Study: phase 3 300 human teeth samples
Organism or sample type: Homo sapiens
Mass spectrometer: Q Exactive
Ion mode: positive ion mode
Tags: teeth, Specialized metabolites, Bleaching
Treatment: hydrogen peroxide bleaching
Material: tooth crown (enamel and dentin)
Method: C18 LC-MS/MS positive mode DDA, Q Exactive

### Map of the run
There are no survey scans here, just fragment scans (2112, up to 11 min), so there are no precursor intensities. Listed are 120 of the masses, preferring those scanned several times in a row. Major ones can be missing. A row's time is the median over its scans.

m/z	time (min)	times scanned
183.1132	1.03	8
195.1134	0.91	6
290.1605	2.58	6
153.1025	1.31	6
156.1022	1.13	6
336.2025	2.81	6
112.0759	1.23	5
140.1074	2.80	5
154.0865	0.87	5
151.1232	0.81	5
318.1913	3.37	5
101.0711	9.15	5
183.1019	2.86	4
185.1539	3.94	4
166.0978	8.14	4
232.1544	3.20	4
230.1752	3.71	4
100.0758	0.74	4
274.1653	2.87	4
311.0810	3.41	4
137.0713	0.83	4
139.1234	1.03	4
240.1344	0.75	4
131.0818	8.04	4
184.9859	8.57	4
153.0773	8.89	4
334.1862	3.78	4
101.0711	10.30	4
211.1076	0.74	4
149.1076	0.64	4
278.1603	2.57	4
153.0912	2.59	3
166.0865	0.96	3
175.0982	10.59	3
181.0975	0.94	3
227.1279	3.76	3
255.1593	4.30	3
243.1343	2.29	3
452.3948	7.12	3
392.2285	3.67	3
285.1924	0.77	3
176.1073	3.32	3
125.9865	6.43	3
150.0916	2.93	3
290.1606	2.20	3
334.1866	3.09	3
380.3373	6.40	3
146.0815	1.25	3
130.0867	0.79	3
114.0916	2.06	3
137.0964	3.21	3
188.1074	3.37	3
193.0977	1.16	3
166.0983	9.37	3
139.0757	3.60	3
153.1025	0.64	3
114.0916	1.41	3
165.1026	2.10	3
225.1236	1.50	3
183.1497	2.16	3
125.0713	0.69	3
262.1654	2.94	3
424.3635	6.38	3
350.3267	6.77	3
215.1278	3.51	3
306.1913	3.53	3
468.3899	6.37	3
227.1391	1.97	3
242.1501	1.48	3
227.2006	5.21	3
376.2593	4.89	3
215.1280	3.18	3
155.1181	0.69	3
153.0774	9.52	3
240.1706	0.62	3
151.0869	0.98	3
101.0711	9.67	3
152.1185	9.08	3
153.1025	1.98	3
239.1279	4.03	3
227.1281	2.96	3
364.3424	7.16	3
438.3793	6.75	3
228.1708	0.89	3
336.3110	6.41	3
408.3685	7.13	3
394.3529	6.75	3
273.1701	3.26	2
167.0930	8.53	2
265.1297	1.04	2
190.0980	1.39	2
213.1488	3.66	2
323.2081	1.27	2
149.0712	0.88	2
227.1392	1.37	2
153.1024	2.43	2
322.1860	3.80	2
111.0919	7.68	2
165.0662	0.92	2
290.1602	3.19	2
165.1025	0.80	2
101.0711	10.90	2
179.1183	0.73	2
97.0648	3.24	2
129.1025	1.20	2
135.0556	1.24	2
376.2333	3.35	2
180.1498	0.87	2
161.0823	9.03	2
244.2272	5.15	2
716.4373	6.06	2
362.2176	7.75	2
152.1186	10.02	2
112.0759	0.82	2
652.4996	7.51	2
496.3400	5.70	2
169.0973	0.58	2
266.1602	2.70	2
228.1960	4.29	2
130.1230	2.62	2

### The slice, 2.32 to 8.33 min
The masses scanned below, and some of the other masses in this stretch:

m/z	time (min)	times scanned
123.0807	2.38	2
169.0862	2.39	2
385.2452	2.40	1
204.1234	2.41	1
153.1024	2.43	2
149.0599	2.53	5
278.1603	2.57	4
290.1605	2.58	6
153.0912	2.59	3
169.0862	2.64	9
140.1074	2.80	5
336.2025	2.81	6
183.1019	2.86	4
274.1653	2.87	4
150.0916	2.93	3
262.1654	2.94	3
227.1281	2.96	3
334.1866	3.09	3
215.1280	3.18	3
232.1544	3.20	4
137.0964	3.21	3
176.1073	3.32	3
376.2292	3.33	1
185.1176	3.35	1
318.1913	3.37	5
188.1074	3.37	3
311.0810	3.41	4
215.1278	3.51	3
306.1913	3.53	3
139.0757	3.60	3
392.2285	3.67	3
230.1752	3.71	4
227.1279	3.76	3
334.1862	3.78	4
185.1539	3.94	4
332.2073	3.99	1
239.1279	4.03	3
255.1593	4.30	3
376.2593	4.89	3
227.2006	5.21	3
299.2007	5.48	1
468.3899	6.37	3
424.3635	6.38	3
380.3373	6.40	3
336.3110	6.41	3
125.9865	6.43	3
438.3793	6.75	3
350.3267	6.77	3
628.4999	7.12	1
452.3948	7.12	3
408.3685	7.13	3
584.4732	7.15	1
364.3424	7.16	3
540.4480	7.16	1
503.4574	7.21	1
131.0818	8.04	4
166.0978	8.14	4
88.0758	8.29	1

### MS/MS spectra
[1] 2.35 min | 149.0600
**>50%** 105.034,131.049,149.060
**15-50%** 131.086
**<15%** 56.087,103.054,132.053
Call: Ion C9H9O2+, likely [M+H]+ of C9H8O2; structure open.
Annotated peaks:
103.054 = C8H7+ (CH2O2 lost)
105.034 = C7H5O+ (C2H4O lost)
131.049 = C9H7O+ (H2O lost)
149.060 = C9H9O2+ (precursor)

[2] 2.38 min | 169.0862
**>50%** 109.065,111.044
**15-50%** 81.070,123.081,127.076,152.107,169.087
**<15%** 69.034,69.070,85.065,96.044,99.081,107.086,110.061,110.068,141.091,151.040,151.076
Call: Composition C9H13O3+; not identified further.
Annotated peaks:
69.034 = C4H5O+ (C5H8O2 lost)
69.070 = C5H9+ (C4H4O3 lost)
81.070 = C6H9+ (C3H4O3 lost)
85.065 = C5H9O+ (C4H4O2 lost)
99.081 = C6H11O+ (C3H2O2 lost)
107.086 = C8H11+ (CH2O3 lost)
109.065 = C7H9O+ (C2H4O2 lost)
111.044 = C6H7O2+ (C3H6O lost)
123.081 = C8H11O+ (CH2O2 lost)
127.076 = C7H11O2+ (C2H2O lost)
151.076 = C9H11O2+ (H2O lost)
169.087 = C9H13O3+ (precursor)

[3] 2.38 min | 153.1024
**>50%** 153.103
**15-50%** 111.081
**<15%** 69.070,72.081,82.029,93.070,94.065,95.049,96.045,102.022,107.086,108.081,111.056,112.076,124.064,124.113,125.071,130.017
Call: Composition C8H13N2O+; not identified further.
Annotated peaks:
69.070 = C5H9+ (C3H4N2O lost)
72.081 = C4H10N+ (C4H3NO lost)
82.029 = C4H4NO+ (C4H9N lost)
93.070 = C7H9+ (CH4N2O lost)
94.065 = C6H8N+ (C2H5NO lost)
95.049 = C6H7O+ (C2H6N2 lost)
96.045 = C5H6NO+ (C3H7N lost)
108.081 = C7H10N+ (CH3NO lost)
111.056 = C5H7N2O+ (C3H6 lost)
111.081 = C7H11O+ (CH2N2 lost)
112.076 = C6H10NO+ (C2H3N lost)
124.064 = C6H8N2O+•
125.071 = C6H9N2O+ (C2H4 lost)
153.103 = C8H13N2O+ (precursor)

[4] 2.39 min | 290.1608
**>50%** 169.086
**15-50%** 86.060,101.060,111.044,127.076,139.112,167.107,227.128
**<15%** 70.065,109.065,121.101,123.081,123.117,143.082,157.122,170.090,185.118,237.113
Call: Composition C13H24NO6+; not identified further.
Annotated peaks:
101.060 = C5H9O2+ (C8H15NO4 lost)
109.065 = C7H9O+ (C6H15NO5 lost)
111.044 = C6H7O2+ (C7H17NO4 lost)
121.101 = C9H13+ (C4H11NO6 lost)
123.081 = C8H11O+ (C5H13NO5 lost)
123.117 = C9H15+ (C4H9NO6 lost)
127.076 = C7H11O2+ (C6H13NO4 lost)
139.112 = C9H15O+ (C4H9NO5 lost)
157.122 = C9H17O2+ (C4H7NO4 lost)
167.107 = C10H15O2+ (C3H9NO4 lost)
169.086 = C9H13O3+ (C4H11NO3 lost)
185.118 = C10H17O3+ (C3H7NO3 lost)
227.128 = C12H19O4+ (CH5NO2 lost)
237.113 = C13H17O4+ (2 H2O + NH3 lost)

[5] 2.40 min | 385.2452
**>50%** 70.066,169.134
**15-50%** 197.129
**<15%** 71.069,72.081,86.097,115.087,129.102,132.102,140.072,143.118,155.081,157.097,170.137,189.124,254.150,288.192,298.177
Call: Ion C18H33N4O5+, likely [M+H]+ of C18H32N4O5; structure open. Likely class: Polypeptides.
Annotated peaks:
70.066 = C4H8N+
72.081 = C4H10N+
86.097 = C5H12N+
132.102 = C6H14NO2+
157.097 = C7H13N2O2+
169.134 = C9H17N2O+
189.124 = C8H17N2O3+ (C10H16N2O2 lost)
197.129 = C10H17N2O2+ (C8H16N2O3 lost)
254.150 = C12H20N3O3+ (C6H13NO2 lost)

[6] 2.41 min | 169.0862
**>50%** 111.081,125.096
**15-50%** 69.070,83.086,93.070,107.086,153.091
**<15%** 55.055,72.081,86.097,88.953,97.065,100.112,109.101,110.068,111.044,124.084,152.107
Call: Composition C9H13O3+; not identified further.
Annotated peaks:
55.055 = C4H7+ (C5H6O3 lost)
69.070 = C5H9+ (C4H4O3 lost)
83.086 = C6H11+ (C3H2O3 lost)
93.070 = C7H9+ (C2H4O3 lost)
97.065 = C6H9O+ (C3H4O2 lost)
107.086 = C8H11+ (CH2O3 lost)
111.044 = C6H7O2+ (C3H6O lost)
111.081 = C7H11O+ (C2H2O2 lost)
125.096 = C8H13O+ (CO2 lost)

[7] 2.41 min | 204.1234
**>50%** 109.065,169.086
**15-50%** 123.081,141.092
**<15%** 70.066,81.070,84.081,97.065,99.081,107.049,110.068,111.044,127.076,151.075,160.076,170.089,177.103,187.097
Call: Composition C9H18NO4+; not identified further. Likely class: Lactones.
Annotated peaks:
81.070 = C6H9+ (C3H9NO4 lost)
107.049 = C7H7O+
109.065 = C7H9O+
111.044 = C6H7O2+
123.081 = C8H11O+
127.076 = C7H11O2+ (C2H7NO2 lost)
141.092 = C8H13O2+ (CH5NO2 lost)
151.075 = C9H11O2+ (2 H2O + NH3 lost)
169.086 = C9H13O3+ (H2O + NH3 lost)
187.097 = C9H15O4+ (NH3 lost)

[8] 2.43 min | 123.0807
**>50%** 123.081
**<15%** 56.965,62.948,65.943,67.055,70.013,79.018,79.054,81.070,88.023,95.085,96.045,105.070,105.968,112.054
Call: Ion C8H11O+, likely [M+H]+ of C8H10O; structure open.
Annotated peaks:
67.055 = C5H7+ (C3H4O lost)
79.018 = C5H3O+ (C3H8 lost)
79.054 = C6H7+ (C2H4O lost)
81.070 = C6H9+ (C2H2O lost)
95.085 = C7H11+ (CO lost)
105.070 = C8H9+ (H2O lost)
123.081 = C8H11O+ (precursor)

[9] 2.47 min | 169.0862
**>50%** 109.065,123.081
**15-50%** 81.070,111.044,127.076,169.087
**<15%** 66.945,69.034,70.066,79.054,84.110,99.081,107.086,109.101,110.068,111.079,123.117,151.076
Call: Composition C9H13O3+; not identified further.
Annotated peaks:
69.034 = C4H5O+ (C5H8O2 lost)
81.070 = C6H9+ (C3H4O3 lost)
99.081 = C6H11O+ (C3H2O2 lost)
107.086 = C8H11+ (CH2O3 lost)
109.065 = C7H9O+ (C2H4O2 lost)
111.044 = C6H7O2+ (C3H6O lost)
123.081 = C8H11O+ (CH2O2 lost)
127.076 = C7H11O2+ (C2H2O lost)
151.076 = C9H11O2+ (H2O lost)
169.087 = C9H13O3+ (precursor)

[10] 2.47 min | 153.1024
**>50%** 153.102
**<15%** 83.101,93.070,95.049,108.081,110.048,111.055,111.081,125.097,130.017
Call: Composition C8H13N2O+; not identified further.
Annotated peaks:
93.070 = C7H9+ (CH4N2O lost)
95.049 = C6H7O+ (C2H6N2 lost)
108.081 = C7H10N+ (CH3NO lost)
110.048 = C5H6N2O+•
111.055 = C5H7N2O+ (C3H6 lost)
111.081 = C7H11O+ (CH2N2 lost)
153.102 = C8H13N2O+ (precursor)

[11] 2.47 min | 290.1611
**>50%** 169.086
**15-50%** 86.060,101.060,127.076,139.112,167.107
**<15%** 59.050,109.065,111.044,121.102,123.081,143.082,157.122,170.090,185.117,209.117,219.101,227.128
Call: Ion C13H24NO6+, likely [M+NH4]+ of C13H20O6; structure open.
Annotated peaks:
101.060 = C5H9O2+ (C8H15NO4 lost)
109.065 = C7H9O+ (C6H15NO5 lost)
111.044 = C6H7O2+ (C7H17NO4 lost)
121.102 = C9H13+ (C4H11NO6 lost)
123.081 = C8H11O+ (C5H13NO5 lost)
127.076 = C7H11O2+ (C6H13NO4 lost)
139.112 = C9H15O+ (C4H9NO5 lost)
157.122 = C9H17O2+ (C4H7NO4 lost)
167.107 = C10H15O2+ (C3H9NO4 lost)
169.086 = C9H13O3+ (C4H11NO3 lost)
185.117 = C10H17O3+ (C3H7NO3 lost)
227.128 = C12H19O4+ (CH5NO2 lost)
Candidates for C13H20O6 [M+NH4]+, with the chance of each:
6,8-dioxotridecanedioic acid, O=C(O)CCCCC(=O)CC(=O)CCCCC(=O)O (0.05)
CCC1CC(=O)OC(C)CC(=O)OC(C)CC(=O)O1 (0.03)
CC(C)(CC(=O)CC(=O)CC(C)(C)C(=O)O)C(=O)O (in silico) (0.03)
not listed (0.89)

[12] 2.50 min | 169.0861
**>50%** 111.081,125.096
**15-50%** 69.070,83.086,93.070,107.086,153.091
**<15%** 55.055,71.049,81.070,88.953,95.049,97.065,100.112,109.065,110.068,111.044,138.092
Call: Composition C9H13O3+; not identified further.
Annotated peaks:
55.055 = C4H7+ (C5H6O3 lost)
69.070 = C5H9+ (C4H4O3 lost)
71.049 = C4H7O+ (C5H6O2 lost)
81.070 = C6H9+ (C3H4O3 lost)
83.086 = C6H11+ (C3H2O3 lost)
93.070 = C7H9+ (C2H4O3 lost)
97.065 = C6H9O+ (C3H4O2 lost)
107.086 = C8H11+ (CH2O3 lost)
109.065 = C7H9O+ (C2H4O2 lost)
111.044 = C6H7O2+ (C3H6O lost)
111.081 = C7H11O+ (C2H2O2 lost)
125.096 = C8H13O+ (CO2 lost)

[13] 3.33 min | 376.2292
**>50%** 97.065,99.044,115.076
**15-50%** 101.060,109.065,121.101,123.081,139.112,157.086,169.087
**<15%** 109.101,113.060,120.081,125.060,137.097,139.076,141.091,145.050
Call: Fragments with one fitting formula: 157.086 C8H13O3+, 141.091 C8H13O2+, 139.112 C9H15O+, 139.076 C8H11O2+, 137.097 C9H13O+, 125.060 C7H9O2+, 123.081 C8H11O+, 121.101 C9H13+, 120.081 C8H10N+, 115.076 C6H11O2+, 113.060 C6H9O2+, 109.101 C8H13+, 109.065 C7H9O+, 101.060 C5H9O2+, 99.044 C5H7O2+, 97.065 C6H9O+.

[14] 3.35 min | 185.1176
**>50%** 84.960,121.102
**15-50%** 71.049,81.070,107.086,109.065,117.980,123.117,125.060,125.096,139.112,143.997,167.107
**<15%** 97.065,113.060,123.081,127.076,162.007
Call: Ion C10H17O3+, likely [M+H]+ of C10H16O3; structure open.
Annotated peaks:
71.049 = C4H7O+ (C6H10O2 lost)
81.070 = C6H9+ (C4H8O3 lost)
97.065 = C6H9O+ (C4H8O2 lost)
107.086 = C8H11+ (C2H6O3 lost)
109.065 = C7H9O+ (C3H8O2 lost)
113.060 = C6H9O2+ (C4H8O lost)
121.102 = C9H13+ (CH2O2 + H2O lost)
123.081 = C8H11O+ (C2H6O2 lost)
123.117 = C9H15+ (CH2O3 lost)
125.060 = C7H9O2+ (C3H8O lost)
125.096 = C8H13O+ (C2H4O2 lost)
127.076 = C7H11O2+ (C3H6O lost)
139.112 = C9H15O+ (CH2O2 lost)
167.107 = C10H15O2+ (H2O lost)

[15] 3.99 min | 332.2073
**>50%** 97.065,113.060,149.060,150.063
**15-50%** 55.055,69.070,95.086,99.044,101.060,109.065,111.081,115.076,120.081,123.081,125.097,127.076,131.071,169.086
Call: Composition C16H30NO6+; not identified further.
Annotated peaks:
55.055 = C4H7+
69.070 = C5H9+
95.086 = C7H11+
97.065 = C6H9O+
99.044 = C5H7O2+
101.060 = C5H9O2+
109.065 = C7H9O+
111.081 = C7H11O+
113.060 = C6H9O2+
115.076 = C6H11O2+
123.081 = C8H11O+
125.097 = C8H13O+
127.076 = C7H11O2+
131.071 = C6H11O3+
149.060 = C9H9O2+
169.086 = C9H13O3+ (C7H17NO3 lost)

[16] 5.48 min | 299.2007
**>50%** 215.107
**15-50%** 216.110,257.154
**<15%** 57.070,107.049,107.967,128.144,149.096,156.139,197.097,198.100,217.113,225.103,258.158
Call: Ion C20H27O2+, likely [M+H]+ of C20H26O2; structure open.
Annotated peaks:
57.070 = C4H9+
197.097 = C14H13O+ (C6H14O lost)
215.107 = C14H15O2+ (C6H12 lost)
257.154 = C17H21O2+ (C3H6 lost)
Candidates for C20H26O2 [M+H]+, with the chance of each:
Cc1cc(O)c(C(C)C)cc1-c1cc(C(C)C)c(O)cc1C (0.06)
Cc1cc(-c2cc(C)cc(C(C)C)c2O)c(O)c(C(C)C)c1 (0.03)
Cc1cc(-c2cc(C)c(O)cc2C(C)C)c(C(C)C)cc1O (0.03)
not listed (0.88)

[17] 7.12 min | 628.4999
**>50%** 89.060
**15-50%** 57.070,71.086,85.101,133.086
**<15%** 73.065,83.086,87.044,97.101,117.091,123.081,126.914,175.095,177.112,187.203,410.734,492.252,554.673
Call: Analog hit: Polidocanol | CCCCCCCCCCCCOCCOCCOCCOCCOCCOCCOCCOCCOCCO | [M+NH4]+ | delta +28.0313 | +C2H4. 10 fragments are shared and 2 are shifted. Likely C32H66O10, observed as [M+NH4]+. Probably C2H4 more (chain two carbons longer, or two methyls); the site is not known. Treat the relationship as a lead only.
Annotated peaks:
57.070 = C4H9+
71.086 = C5H11+
73.065 = C4H9O+
83.086 = C6H11+
85.101 = C6H13+
87.044 = C4H7O2+
89.060 = C4H9O2+
97.101 = C7H13+
117.091 = C6H13O2+
133.086 = C6H13O3+
177.112 = C8H17O4+

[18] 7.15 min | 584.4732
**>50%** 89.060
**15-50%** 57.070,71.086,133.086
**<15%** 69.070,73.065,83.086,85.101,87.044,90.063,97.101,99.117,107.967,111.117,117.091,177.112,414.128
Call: [M+NH4]+ of C30H62O9; a weak lead is CCCCCCCCCCCCCCOCCOCCOCCOCCOCCOCCOCCOCCO or something close to it. Likely class: Organooxygen compounds.
Annotated peaks:
57.070 = C4H9+
71.086 = C5H11+
73.065 = C4H9O+
85.101 = C6H13+
89.060 = C4H9O2+
117.091 = C6H13O2+
133.086 = C6H13O3+
177.112 = C8H17O4+

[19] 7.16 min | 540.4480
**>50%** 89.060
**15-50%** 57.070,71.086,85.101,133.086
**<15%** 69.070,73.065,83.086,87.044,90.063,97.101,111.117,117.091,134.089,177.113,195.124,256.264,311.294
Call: Ion C28H62NO8+, likely [M+NH4]+ of C28H58O8; structure open. Likely class: Organooxygen compounds.
Annotated peaks:
57.070 = C4H9+
71.086 = C5H11+
73.065 = C4H9O+
85.101 = C6H13+
Candidates for C28H58O8 [M+NH4]+, with the chance of each:
CCCCCCCCCCCCCCOCCOCCOCCOCCOCCOCCOCCO (0.48)
not listed (0.52)

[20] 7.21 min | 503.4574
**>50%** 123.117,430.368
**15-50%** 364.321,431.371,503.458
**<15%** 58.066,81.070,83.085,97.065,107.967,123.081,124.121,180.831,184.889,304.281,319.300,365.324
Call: Formula only (level 4): C32H58N2O2, [M+H]+.
Annotated peaks:
58.066 = C3H8N+
81.070 = C6H9+
123.117 = C9H15+
364.321 = C23H42NO2+ (C9H17N lost)
430.368 = C28H48NO2+ (C4H11N lost)
503.458 = C32H59N2O2+ (precursor)

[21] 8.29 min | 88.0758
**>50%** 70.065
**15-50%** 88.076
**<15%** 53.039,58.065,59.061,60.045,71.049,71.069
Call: Ion C4H10NO+, likely [M+H]+ of C4H9NO; structure open. This scan alone may not settle the call.
Annotated peaks:
58.065 = C3H8N+ (CH2O lost)
70.065 = C4H8N+ (H2O lost)
88.076 = C4H10NO+ (precursor)
Candidates for C4H9NO [M+H]+, with the chance of each:
4-Aminobutanal, NCCCC=O (0.12)
not listed (0.88)

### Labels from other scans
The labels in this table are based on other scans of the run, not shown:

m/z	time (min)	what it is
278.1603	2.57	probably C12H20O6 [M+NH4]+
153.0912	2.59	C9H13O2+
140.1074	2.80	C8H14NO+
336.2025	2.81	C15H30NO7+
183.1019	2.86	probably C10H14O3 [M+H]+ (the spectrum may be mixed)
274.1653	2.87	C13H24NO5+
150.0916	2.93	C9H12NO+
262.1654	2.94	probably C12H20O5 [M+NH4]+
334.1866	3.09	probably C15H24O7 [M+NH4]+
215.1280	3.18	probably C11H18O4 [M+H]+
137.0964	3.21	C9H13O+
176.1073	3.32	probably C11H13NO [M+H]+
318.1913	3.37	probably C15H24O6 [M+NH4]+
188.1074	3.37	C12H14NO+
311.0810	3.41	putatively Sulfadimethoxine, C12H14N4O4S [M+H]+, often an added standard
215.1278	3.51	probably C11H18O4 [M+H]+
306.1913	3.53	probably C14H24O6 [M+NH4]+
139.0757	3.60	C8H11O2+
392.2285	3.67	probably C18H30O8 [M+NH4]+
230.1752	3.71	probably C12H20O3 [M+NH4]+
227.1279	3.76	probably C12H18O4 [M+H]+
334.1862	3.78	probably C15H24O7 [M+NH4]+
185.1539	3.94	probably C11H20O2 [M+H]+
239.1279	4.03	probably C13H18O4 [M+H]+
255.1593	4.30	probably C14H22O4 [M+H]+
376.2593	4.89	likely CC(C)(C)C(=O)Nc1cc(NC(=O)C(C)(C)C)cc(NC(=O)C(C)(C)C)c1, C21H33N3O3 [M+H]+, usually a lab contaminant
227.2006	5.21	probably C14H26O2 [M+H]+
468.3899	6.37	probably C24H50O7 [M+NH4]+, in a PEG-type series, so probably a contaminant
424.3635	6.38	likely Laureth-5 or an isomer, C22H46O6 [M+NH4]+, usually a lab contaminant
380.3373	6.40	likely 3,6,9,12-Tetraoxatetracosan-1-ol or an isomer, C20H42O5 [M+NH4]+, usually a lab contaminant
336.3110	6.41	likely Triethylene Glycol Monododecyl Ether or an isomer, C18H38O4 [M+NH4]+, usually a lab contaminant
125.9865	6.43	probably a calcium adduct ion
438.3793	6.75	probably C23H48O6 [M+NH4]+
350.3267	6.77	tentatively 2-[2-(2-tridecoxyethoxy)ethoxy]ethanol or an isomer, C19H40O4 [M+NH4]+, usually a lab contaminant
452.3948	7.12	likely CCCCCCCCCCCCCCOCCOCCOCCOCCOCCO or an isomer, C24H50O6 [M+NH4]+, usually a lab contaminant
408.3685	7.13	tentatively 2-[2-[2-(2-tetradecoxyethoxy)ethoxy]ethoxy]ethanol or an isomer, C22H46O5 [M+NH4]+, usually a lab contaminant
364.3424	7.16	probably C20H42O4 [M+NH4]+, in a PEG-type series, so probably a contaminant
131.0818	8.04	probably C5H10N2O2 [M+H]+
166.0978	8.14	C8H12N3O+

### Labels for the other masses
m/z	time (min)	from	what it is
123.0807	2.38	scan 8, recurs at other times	probably C8H10O [M+H]+ (perhaps background, or a peak's tail)
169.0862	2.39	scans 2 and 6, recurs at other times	C9H13O3+ (perhaps background, or a peak's tail)
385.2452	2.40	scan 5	probably C18H32N4O5 [M+H]+
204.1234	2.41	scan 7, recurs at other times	C9H18NO4+ (perhaps background, or a peak's tail)
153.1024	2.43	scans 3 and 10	C8H13N2O+
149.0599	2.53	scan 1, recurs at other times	probably C9H8O2 [M+H]+ (perhaps background, or a peak's tail)
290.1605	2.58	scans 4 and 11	probably C13H20O6 [M+NH4]+
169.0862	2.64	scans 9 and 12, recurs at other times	C9H13O3+ (perhaps background, or a peak's tail)
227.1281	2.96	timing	probably [M+H-H2O]+ of the molecule that gives 262.1654 (C12H20O5)
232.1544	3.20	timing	probably [M+NH4]+ of the molecule that gives 215.1280 (C11H18O4)
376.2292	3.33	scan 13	unknown
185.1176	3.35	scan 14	probably C10H16O3 [M+H]+
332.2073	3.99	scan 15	C16H30NO6+
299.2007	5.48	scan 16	probably C20H26O2 [M+H]+
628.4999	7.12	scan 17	probably C32H66O10 [M+NH4]+, in a PEG-type series, so probably a contaminant
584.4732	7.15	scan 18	tentatively CCCCCCCCCCCCCCOCCOCCOCCOCCOCCOCCOCCOCCO or an isomer, C30H62O9 [M+NH4]+, usually a lab contaminant
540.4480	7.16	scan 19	probably C28H58O8 [M+NH4]+, in a PEG-type series, so probably a contaminant
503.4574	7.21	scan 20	probably C32H58N2O2 [M+H]+
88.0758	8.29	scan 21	probably C4H9NO [M+H]+

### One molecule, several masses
- At 2.94 min, 2 masses probably come from one molecule, C12H20O5: 262.1654 [M+NH4]+ and 227.1281 [M+H-H2O]+.
- At 3.18 min, 2 masses probably come from one molecule, C11H18O4: 215.1280 [M+H]+ and 232.1544 [M+NH4]+.